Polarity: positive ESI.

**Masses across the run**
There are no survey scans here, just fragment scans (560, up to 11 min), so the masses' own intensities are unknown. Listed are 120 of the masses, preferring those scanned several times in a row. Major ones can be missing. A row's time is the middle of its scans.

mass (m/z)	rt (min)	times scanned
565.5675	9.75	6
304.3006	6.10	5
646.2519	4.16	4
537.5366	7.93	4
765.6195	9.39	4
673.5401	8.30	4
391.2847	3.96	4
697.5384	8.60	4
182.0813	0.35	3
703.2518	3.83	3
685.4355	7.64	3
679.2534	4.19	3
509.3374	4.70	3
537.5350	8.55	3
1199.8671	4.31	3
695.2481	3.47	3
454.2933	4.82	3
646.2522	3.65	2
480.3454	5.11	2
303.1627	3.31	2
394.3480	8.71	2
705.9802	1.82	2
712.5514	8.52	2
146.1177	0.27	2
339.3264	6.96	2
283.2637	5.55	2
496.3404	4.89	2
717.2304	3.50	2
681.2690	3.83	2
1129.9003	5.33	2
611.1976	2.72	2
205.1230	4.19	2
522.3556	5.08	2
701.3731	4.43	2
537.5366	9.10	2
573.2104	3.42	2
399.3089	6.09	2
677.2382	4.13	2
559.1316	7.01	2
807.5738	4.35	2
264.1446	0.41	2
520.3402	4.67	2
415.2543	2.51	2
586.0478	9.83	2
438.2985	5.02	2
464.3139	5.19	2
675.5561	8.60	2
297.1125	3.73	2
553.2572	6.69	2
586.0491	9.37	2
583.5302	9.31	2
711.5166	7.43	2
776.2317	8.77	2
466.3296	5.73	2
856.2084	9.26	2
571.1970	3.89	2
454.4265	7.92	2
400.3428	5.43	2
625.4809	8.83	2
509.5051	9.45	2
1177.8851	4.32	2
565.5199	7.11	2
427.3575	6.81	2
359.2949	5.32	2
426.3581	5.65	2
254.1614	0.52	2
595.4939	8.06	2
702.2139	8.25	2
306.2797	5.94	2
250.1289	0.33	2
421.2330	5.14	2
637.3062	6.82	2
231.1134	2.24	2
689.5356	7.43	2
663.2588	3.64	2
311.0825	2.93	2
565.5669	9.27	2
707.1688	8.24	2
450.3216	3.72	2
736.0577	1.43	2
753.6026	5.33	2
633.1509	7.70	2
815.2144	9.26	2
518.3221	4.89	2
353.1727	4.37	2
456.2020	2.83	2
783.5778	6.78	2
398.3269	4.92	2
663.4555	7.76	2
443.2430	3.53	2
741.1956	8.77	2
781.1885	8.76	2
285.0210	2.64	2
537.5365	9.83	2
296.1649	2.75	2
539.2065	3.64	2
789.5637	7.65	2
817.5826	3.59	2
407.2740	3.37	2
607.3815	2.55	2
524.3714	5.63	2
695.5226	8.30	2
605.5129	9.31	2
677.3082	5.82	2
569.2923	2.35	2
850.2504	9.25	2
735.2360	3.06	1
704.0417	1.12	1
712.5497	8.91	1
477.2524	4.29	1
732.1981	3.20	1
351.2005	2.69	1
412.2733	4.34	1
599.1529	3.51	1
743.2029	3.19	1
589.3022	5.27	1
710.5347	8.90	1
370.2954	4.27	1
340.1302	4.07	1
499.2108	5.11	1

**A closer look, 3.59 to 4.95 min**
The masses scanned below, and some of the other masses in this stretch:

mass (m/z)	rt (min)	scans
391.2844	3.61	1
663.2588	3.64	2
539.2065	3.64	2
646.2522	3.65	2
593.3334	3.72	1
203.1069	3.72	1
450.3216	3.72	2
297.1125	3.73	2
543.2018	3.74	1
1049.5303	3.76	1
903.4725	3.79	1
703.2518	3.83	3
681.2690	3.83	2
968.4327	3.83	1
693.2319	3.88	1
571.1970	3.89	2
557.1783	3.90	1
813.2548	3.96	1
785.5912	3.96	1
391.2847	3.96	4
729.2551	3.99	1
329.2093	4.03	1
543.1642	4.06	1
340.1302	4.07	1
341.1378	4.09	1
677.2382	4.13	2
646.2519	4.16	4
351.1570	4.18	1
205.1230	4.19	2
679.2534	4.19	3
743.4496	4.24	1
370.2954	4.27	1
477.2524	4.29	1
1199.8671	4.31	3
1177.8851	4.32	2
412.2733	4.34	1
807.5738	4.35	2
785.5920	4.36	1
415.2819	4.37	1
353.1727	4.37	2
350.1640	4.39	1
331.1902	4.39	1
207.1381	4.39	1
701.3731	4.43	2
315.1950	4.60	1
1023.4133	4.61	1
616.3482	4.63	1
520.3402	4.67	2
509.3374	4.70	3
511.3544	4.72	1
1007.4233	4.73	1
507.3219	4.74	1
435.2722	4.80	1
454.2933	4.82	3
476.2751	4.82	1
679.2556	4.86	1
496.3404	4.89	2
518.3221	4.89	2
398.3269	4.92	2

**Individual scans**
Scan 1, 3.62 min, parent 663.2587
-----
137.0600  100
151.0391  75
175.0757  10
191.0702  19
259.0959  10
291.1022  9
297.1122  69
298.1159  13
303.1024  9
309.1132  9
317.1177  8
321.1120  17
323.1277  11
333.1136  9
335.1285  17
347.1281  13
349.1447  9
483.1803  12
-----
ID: Best ion formula, uncertain: C40H39O9+.
Peak assignments: m/z 137.0600 C8H9O2+; m/z 151.0391 C8H7O3+; m/z 175.0757 C11H11O2+; m/z 191.0702 C11H11O3+; m/z 259.0959 C15H15O4+; m/z 291.1022 C19H15O3+; m/z 297.1122 C18H17O4+; m/z 303.1024 C20H15O3+; m/z 309.1132 C19H17O4+; m/z 317.1177 C21H17O3+; m/z 321.1120 C20H17O4+; m/z 323.1277 C20H19O4+; m/z 333.1136 C21H17O4+; m/z 335.1285 C21H19O4+; m/z 347.1281 C22H19O4+; m/z 349.1447 C22H21O4+; m/z 483.1803 C30H27O6+

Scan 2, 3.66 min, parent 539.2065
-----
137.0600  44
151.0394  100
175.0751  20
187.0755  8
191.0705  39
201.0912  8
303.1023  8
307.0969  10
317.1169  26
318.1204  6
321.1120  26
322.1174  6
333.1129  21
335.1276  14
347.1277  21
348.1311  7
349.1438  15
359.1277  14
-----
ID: Ranked ion formulas (unconfirmed): C25H35N2O9S+ 0.25. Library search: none.

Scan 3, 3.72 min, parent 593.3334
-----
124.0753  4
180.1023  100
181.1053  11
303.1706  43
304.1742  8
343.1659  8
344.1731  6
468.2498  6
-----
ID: [M+H]+ of C33H44N4O6; best candidate, uncertain: Urobilinogen, CCC1=C(C)C(Cc2[nH]c(Cc3[nH]c(CC4NC(=O)C(C)=C4CC)c(C)c3CCC(=O)O)c(CCC(=O)O)c2C)NC1=O. Class: Tetrapyrroles and derivatives.
Peak assignments: m/z 124.0753 C7H10NO+; m/z 180.1023 C10H14NO2+; m/z 303.1706 C17H23N2O3+; m/z 343.1659 C19H23N2O4+; m/z 468.2498 C26H34N3O5+
Structure candidates for C33H44N4O6 [M+H]+, most likely first: Urobilinogen, CCC1=C(C)C(Cc2[nH]c(Cc3[nH]c(CC4NC(=O)C(C)=C4CC)c(C)c3CCC(=O)O)c(CCC(=O)O)c2C)NC1=O, p=65%; CCC1=C(C)C(Cc2[nH]c(Cc3[nH]c(CC4NC(=O)C(CC)=C4C)c(C)c3CCC(=O)O)c(CCC(=O)O)c2C)NC1=O, p=6%; something else, p=29%

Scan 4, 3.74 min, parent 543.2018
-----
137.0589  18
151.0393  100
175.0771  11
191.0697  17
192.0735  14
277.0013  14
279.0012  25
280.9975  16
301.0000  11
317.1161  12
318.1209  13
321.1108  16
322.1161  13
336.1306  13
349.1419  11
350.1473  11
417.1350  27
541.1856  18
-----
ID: No formula scored well. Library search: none.

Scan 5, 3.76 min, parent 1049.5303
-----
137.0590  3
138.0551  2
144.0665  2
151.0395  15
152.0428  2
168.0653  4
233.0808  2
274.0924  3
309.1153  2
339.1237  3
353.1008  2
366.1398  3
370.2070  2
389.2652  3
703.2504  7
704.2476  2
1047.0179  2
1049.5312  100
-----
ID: Composition C52H82NaO20+; not identified further. Another ion of the same compound would help confirm this.

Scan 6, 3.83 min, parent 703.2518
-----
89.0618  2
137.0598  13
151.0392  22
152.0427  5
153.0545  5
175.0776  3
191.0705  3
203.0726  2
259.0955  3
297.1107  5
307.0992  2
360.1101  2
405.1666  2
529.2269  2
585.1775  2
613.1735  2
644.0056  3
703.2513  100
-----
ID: Best ion formula, uncertain: C40H40NaO10+. A better scan would help confirm this.
Peak assignments: m/z 137.0598 C8H9O2+; m/z 151.0392 C8H7O3+; m/z 153.0545 C8H9O3+; m/z 191.0705 C11H11O3+; m/z 259.0955 C13H16NaO4+; m/z 297.1107 C16H18NaO4+; m/z 307.0992 C10H20NaO9+; m/z 405.1666 C23H26NaO5+; m/z 585.1775 C33H29O10+; m/z 703.2513 precursor

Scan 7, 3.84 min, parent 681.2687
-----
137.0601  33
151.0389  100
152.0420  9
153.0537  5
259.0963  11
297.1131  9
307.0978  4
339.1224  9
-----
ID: [M+H]+ of C40H40O10; best candidate, uncertain: Ramonanin B, (rel)-, C=C1C(c2ccc(O)c(OC)c2)OC(c2ccc(O)c(OC)c2)C12CCC1=C(C2)C(c2ccc(O)c(OC)c2)OC1c1ccc(O)c(OC)c1.
Peak assignments: m/z 137.0601 C8H9O2+; m/z 151.0389 C8H7O3+; m/z 259.0963 C15H15O4+; m/z 297.1131 C18H17O4+; m/z 307.0978 C19H15O4+; m/z 339.1224 C20H19O5+
Structure candidates for C40H40O10 [M+H]+, most likely first: Ramonanin B, (rel)-, C=C1C(c2ccc(O)c(OC)c2)OC(c2ccc(O)c(OC)c2)C12CCC1=C(C2)C(c2ccc(O)c(OC)c2)OC1c1ccc(O)c(OC)c1, p=68%; something else, p=32%

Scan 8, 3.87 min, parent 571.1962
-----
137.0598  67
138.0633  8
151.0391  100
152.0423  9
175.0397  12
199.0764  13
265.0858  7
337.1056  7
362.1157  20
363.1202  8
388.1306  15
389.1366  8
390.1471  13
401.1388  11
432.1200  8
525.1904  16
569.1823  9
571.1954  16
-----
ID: Mass differences fit CH2O2 to 525.1904. Ranked ion formulas (unconfirmed): C25H35N2O11S+ 0.17. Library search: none.

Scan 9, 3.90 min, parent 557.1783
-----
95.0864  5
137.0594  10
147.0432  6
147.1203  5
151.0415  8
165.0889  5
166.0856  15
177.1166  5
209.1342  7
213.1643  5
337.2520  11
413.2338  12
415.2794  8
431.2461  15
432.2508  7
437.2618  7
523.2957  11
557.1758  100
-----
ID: By mass alone: 95.0864 C7H11+. No formula scored well. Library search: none.

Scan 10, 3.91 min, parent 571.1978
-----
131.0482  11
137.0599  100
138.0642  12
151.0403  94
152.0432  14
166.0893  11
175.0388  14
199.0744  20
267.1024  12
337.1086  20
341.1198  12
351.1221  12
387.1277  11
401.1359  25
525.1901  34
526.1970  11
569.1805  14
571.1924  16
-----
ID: No formula scored well. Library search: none.

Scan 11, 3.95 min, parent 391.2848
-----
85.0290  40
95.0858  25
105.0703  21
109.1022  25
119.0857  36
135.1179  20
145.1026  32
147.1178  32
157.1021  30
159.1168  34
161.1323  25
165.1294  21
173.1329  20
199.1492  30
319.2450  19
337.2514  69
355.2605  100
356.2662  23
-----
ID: Composition C24H39O4+; not identified further. Class: Steroids and steroid derivatives. Possibly formed in the source.
Peak assignments: m/z 85.0290 C4H5O2+; m/z 95.0858 C7H11+; m/z 105.0703 C8H9+; m/z 109.1022 C8H13+; m/z 119.0857 C9H11+; m/z 135.1179 C10H15+; m/z 147.1178 C11H15+; m/z 157.1021 C12H13+; m/z 159.1168 C12H15+; m/z 161.1323 C12H17+; m/z 173.1329 C13H17+; m/z 199.1492 C15H19+

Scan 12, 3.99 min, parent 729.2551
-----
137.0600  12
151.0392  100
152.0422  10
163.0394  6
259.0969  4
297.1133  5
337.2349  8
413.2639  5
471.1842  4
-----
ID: C40H41O13+; most likely C40H40O13 as [M+H]+. No structure assigned.
Peak assignments: m/z 137.0600 C8H9O2+; m/z 151.0392 C8H7O3+; m/z 163.0394 C9H7O3+; m/z 259.0969 C15H15O4+; m/z 297.1133 C18H17O4+

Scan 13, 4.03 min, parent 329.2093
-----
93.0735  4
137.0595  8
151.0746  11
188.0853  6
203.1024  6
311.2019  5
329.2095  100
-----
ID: Best ion formula, uncertain: C19H30NaO3+. A better scan would help confirm this.

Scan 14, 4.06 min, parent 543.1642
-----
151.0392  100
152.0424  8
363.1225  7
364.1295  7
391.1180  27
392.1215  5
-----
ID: Best ion formula, uncertain: C31H27O9+.
Peak assignments: m/z 151.0392 C8H7O3+; m/z 363.1225 C22H19O5+; m/z 391.1180 C23H19O6+

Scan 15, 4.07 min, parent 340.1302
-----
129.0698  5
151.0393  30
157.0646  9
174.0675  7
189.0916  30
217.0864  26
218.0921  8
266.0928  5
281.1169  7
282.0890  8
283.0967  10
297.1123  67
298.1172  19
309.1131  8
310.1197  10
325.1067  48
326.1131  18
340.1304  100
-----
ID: Likely calcium adduct ion: CaC14H24N2O5+.

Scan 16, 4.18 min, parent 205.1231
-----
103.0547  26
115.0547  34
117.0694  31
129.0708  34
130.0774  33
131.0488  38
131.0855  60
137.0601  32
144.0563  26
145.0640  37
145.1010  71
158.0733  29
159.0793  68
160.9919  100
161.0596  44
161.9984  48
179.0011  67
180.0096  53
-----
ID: Best ion formula, uncertain: C13H17O2+.
Peak assignments: m/z 103.0547 C8H7+; m/z 115.0547 C9H7+; m/z 117.0694 C9H9+; m/z 129.0708 C10H9+; m/z 130.0774 C10H10+•; m/z 131.0488 C9H7O+; m/z 131.0855 C10H11+; m/z 137.0601 C8H9O2+; m/z 144.0563 C10H8O+•; m/z 145.1010 C11H13+; m/z 158.0733 C11H10O+•; m/z 161.0596 C10H9O2+

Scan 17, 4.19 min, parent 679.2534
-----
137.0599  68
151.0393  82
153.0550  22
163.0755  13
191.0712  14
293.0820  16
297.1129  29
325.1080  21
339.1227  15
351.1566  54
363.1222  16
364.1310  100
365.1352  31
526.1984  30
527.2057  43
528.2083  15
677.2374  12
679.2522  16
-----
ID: By mass alone: 153.0550 C8H9O3+. Ranked ion formulas (unconfirmed): C26H44N2NaO17+ 0.09. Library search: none.

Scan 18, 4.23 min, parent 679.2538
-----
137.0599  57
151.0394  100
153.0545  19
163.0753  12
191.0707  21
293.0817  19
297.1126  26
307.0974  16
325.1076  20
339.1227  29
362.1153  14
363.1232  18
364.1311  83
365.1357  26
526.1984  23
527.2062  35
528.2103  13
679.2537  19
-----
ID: Ranked ion formulas (unconfirmed): C40H39O10+ 0.47; C26H44N2NaO17+ 0.09. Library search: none.

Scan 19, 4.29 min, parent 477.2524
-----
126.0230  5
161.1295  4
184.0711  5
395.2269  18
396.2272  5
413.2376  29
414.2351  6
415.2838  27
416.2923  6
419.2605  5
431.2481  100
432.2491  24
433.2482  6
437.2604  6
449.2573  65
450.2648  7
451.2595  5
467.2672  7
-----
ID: Mass differences fit CO to 449.2573, CH2O2 to 431.2481, CH2O2 + H2O to 413.2376. Ranked ion formulas (unconfirmed): C24H37N4O4S+ 0.14. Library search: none.

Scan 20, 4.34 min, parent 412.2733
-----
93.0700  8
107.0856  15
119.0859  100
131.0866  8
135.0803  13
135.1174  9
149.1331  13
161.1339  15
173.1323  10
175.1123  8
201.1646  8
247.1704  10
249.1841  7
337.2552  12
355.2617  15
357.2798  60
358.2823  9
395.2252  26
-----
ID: By mass alone: 173.1323 C13H17+, 149.1331 C11H17+, 135.1174 C10H15+, 119.0859 C9H11+, 107.0856 C8H11+, 93.0700 C7H9+. No formula scored well. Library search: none.

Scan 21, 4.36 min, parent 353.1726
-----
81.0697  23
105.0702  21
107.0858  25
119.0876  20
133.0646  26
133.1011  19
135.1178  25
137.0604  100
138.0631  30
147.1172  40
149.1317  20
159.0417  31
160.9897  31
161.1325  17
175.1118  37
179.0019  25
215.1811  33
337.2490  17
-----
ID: C20H26NaO4+; most likely C20H26O4 as [M+Na]+. No structure assigned. Class: Dibenzylbutane lignans.
Peak assignments: m/z 81.0697 C6H9+; m/z 105.0702 C8H9+; m/z 107.0858 C8H11+; m/z 133.0646 C9H9O+; m/z 133.1011 C10H13+; m/z 135.1178 C10H15+; m/z 137.0604 C8H9O2+; m/z 147.1172 C11H15+; m/z 159.0417 C8H8NaO2+; m/z 161.1325 C12H17+; m/z 175.1118 C12H15O+
Structure candidates for C20H26O4 [M+Na]+, most likely first: dihydroguaiaretic acid, COc1cc(CC(C)C(C)Cc2ccc(O)c(OC)c2)ccc1O, p=47%; something else, p=53%

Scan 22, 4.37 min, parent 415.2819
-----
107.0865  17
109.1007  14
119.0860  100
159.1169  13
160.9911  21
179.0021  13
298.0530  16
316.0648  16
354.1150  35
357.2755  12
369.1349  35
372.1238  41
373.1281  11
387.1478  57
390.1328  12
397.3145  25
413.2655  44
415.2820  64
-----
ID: Tentatively Deoxycholic acid, CC(CCC(=O)O)C1CCC2C3CCC4CC(O)CCC4(C)C3CC(O)C12C or a related isomer (C24H40O4, [M+Na]+). Some main peaks are unassigned, so the spectrum may be mixed.

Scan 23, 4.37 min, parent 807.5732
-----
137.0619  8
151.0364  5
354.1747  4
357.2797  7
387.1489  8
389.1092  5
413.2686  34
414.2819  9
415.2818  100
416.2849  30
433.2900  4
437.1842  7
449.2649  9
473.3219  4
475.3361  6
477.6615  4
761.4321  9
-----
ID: Comes out with scan 22, and together they fit one molecule, C24H40O4, as [M+Na]+ there and [2M+Na]+ here. That would make the ion C48H80NaO8+.
Peak assignments: m/z 151.0364 C6H8NaO3+; m/z 357.2797 C24H37O2+; m/z 415.2818 C24H40NaO4+; m/z 433.2900 C33H37+

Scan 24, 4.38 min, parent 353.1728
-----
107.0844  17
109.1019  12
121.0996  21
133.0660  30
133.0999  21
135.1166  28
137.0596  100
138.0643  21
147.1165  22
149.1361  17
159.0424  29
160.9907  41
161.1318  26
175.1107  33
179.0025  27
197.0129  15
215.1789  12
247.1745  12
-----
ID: Tentatively dihydroguaiaretic acid, COc1cc(CC(C)C(C)Cc2ccc(O)c(OC)c2)ccc1O or a related isomer (C20H26O4, [M+Na]+). A better scan would help confirm this.
Peak assignments: m/z 109.1019 C8H13+; m/z 133.0660 C9H9O+; m/z 135.1166 C10H15+; m/z 137.0596 C8H9O2+; m/z 147.1165 C11H15+; m/z 159.0424 C8H8NaO2+; m/z 175.1107 C10H16NaO+; m/z 215.1789 C16H23+
Structure candidates for C20H26O4 [M+Na]+, most likely first: dihydroguaiaretic acid, COc1cc(CC(C)C(C)Cc2ccc(O)c(OC)c2)ccc1O, p=31%; COc1cc(C(c2ccc(O)c(OC)c2)C(C)C(C)C)ccc1O, p=3%; something else, p=66%

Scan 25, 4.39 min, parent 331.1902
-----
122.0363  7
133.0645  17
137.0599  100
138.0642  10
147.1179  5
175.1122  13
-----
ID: Appears at about the same time as scan 24, and together they fit one molecule, C20H26O4, as [M+Na]+ there and [M+H]+ here. Likely dihydroguaiaretic acid, COc1cc(CC(C)C(C)Cc2ccc(O)c(OC)c2)ccc1O (C20H26O4, [M+H]+). Class: Dibenzylbutane lignans.
Peak assignments: m/z 133.0645 C9H9O+; m/z 137.0599 C8H9O2+ from *Cc1ccc(O)c(OC)c1; m/z 147.1179 C11H15+; m/z 175.1122 C12H15O+
Structure candidates for C20H26O4 [M+H]+, most likely first: dihydroguaiaretic acid, COc1cc(CC(C)C(C)Cc2ccc(O)c(OC)c2)ccc1O, p=73%; something else, p=27%

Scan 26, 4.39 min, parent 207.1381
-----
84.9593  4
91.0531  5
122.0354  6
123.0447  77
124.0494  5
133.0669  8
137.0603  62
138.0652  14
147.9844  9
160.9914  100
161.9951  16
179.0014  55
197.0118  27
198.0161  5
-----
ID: By mass alone: 137.0603 C8H9O2+, 123.0447 C7H7O2+. No formula scored well. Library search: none.

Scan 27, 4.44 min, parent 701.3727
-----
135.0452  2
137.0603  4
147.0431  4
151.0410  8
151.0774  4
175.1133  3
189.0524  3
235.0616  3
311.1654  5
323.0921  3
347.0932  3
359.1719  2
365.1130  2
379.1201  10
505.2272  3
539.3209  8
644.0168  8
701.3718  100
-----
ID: Mass differences fit C6H10O5 to 539.3209. By mass alone: 137.0603 C8H9O2+. No formula scored well. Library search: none.

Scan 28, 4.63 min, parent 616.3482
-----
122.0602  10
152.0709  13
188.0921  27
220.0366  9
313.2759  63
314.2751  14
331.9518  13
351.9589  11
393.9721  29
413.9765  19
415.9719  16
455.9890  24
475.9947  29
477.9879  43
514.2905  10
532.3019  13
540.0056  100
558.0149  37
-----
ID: C27H55NO12P+; most likely C27H54NO12P as [M+H]+. No structure assigned. Some main peaks are unassigned, so the spectrum may be mixed.

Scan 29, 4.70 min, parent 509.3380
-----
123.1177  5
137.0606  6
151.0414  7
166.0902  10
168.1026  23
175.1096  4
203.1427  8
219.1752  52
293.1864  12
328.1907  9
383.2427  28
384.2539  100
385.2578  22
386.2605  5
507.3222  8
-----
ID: By mass alone: 168.1026 C9H14NO2+, 137.0606 C8H9O2+. No formula scored well. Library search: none.

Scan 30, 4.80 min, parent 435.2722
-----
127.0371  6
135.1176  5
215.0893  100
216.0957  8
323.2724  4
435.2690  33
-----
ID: Best ion formula, uncertain: C23H40NaO6+. Another ion of the same compound would help confirm this.
Peak assignments: m/z 127.0371 C4H8NaO3+; m/z 135.1176 C10H15+; m/z 215.0893 C8H16NaO5+; m/z 435.2690 precursor

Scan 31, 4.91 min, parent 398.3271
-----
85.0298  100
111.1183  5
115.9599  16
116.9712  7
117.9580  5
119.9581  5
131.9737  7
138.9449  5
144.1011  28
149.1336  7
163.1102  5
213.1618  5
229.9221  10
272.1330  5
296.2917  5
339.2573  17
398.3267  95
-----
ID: Composition C23H44NO4+; not identified further. A better scan would help confirm this.

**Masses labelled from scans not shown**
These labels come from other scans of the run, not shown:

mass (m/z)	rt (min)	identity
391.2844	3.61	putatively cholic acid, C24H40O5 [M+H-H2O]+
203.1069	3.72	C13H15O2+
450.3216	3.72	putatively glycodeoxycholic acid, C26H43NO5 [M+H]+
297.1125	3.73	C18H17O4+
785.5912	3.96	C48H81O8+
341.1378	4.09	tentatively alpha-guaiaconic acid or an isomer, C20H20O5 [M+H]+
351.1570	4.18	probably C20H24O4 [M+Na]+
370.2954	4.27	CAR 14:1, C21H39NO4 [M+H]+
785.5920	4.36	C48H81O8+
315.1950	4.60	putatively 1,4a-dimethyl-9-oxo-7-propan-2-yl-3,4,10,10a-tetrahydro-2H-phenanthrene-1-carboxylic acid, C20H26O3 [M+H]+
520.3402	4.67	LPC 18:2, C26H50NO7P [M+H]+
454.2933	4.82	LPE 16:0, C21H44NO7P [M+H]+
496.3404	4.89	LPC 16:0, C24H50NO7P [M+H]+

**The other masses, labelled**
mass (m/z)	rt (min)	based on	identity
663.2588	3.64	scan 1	tentatively C40H39O9+
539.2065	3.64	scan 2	unknown
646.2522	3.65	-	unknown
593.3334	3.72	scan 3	tentatively Urobilinogen, C33H44N4O6 [M+H]+
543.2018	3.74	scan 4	unknown
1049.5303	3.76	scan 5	probably C52H82NaO20+
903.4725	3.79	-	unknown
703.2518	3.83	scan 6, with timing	probably [M+Na]+ of the molecule that gives 681.2690 (tentatively Ramonanin B, (rel)-)
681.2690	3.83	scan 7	tentatively Ramonanin B, (rel)-, C40H40O10 [M+H]+
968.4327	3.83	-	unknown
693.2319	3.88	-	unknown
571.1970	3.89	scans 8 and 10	unknown
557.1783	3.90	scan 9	unknown
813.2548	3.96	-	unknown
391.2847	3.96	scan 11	C24H39O4+
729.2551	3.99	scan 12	probably C40H40O13 [M+H]+
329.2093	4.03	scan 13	tentatively C19H30NaO3+
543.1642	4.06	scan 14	tentatively C31H27O9+
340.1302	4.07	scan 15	probably a calcium adduct ion
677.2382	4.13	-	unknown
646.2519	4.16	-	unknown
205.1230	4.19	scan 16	tentatively C13H17O2+
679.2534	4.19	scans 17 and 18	unknown
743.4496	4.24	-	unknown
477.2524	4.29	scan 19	unknown
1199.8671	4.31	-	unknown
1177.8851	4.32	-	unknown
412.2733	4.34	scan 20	unknown
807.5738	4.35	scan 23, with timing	probably [2M+Na]+ of the molecule that gives 415.2819 (tentatively Deoxycholic acid or an isomer)
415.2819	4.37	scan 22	tentatively Deoxycholic acid or an isomer, C24H40O4 [M+Na]+ (the spectrum may be mixed)
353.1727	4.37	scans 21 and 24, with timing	probably [M+Na]+ of the molecule that gives 331.1902 (likely dihydroguaiaretic acid)
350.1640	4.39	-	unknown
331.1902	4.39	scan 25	likely dihydroguaiaretic acid, C20H26O4 [M+H]+
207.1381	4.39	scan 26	unknown
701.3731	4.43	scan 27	unknown
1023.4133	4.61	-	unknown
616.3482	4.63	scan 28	probably C27H54NO12P [M+H]+ (the spectrum may be mixed)
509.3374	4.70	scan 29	unknown
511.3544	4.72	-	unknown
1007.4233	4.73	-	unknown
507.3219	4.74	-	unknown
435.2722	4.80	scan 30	tentatively C23H40NaO6+
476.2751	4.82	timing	probably [M+Na]+ of the molecule that gives 454.2933 (LPE 16:0)
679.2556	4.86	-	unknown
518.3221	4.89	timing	probably [M+Na]+ of the molecule that gives 496.3404 (LPC 16:0)
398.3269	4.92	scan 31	probably C23H44NO4+

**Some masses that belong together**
- At 3.83 min, 2 masses probably come from one molecule, tentatively Ramonanin B, (rel)- (C40H40O10): 681.2690 [M+H]+ and 703.2518 [M+Na]+.
- At 4.37 min, 2 masses probably come from one molecule, tentatively Deoxycholic acid or an isomer (C24H40O4): 415.2819 [M+Na]+ and 807.5738 [2M+Na]+.
- At 4.39 min, 2 masses probably come from one molecule, likely dihydroguaiaretic acid (C20H26O4): 331.1902 [M+H]+ and 353.1727 [M+Na]+.
- At 4.82 min, 2 masses probably come from one molecule, LPE 16:0 (C21H44NO7P): 454.2933 [M+H]+ and 476.2751 [M+Na]+.
- At 4.89 min, 2 masses probably come from one molecule, LPC 16:0 (C24H50NO7P): 496.3404 [M+H]+ and 518.3221 [M+Na]+.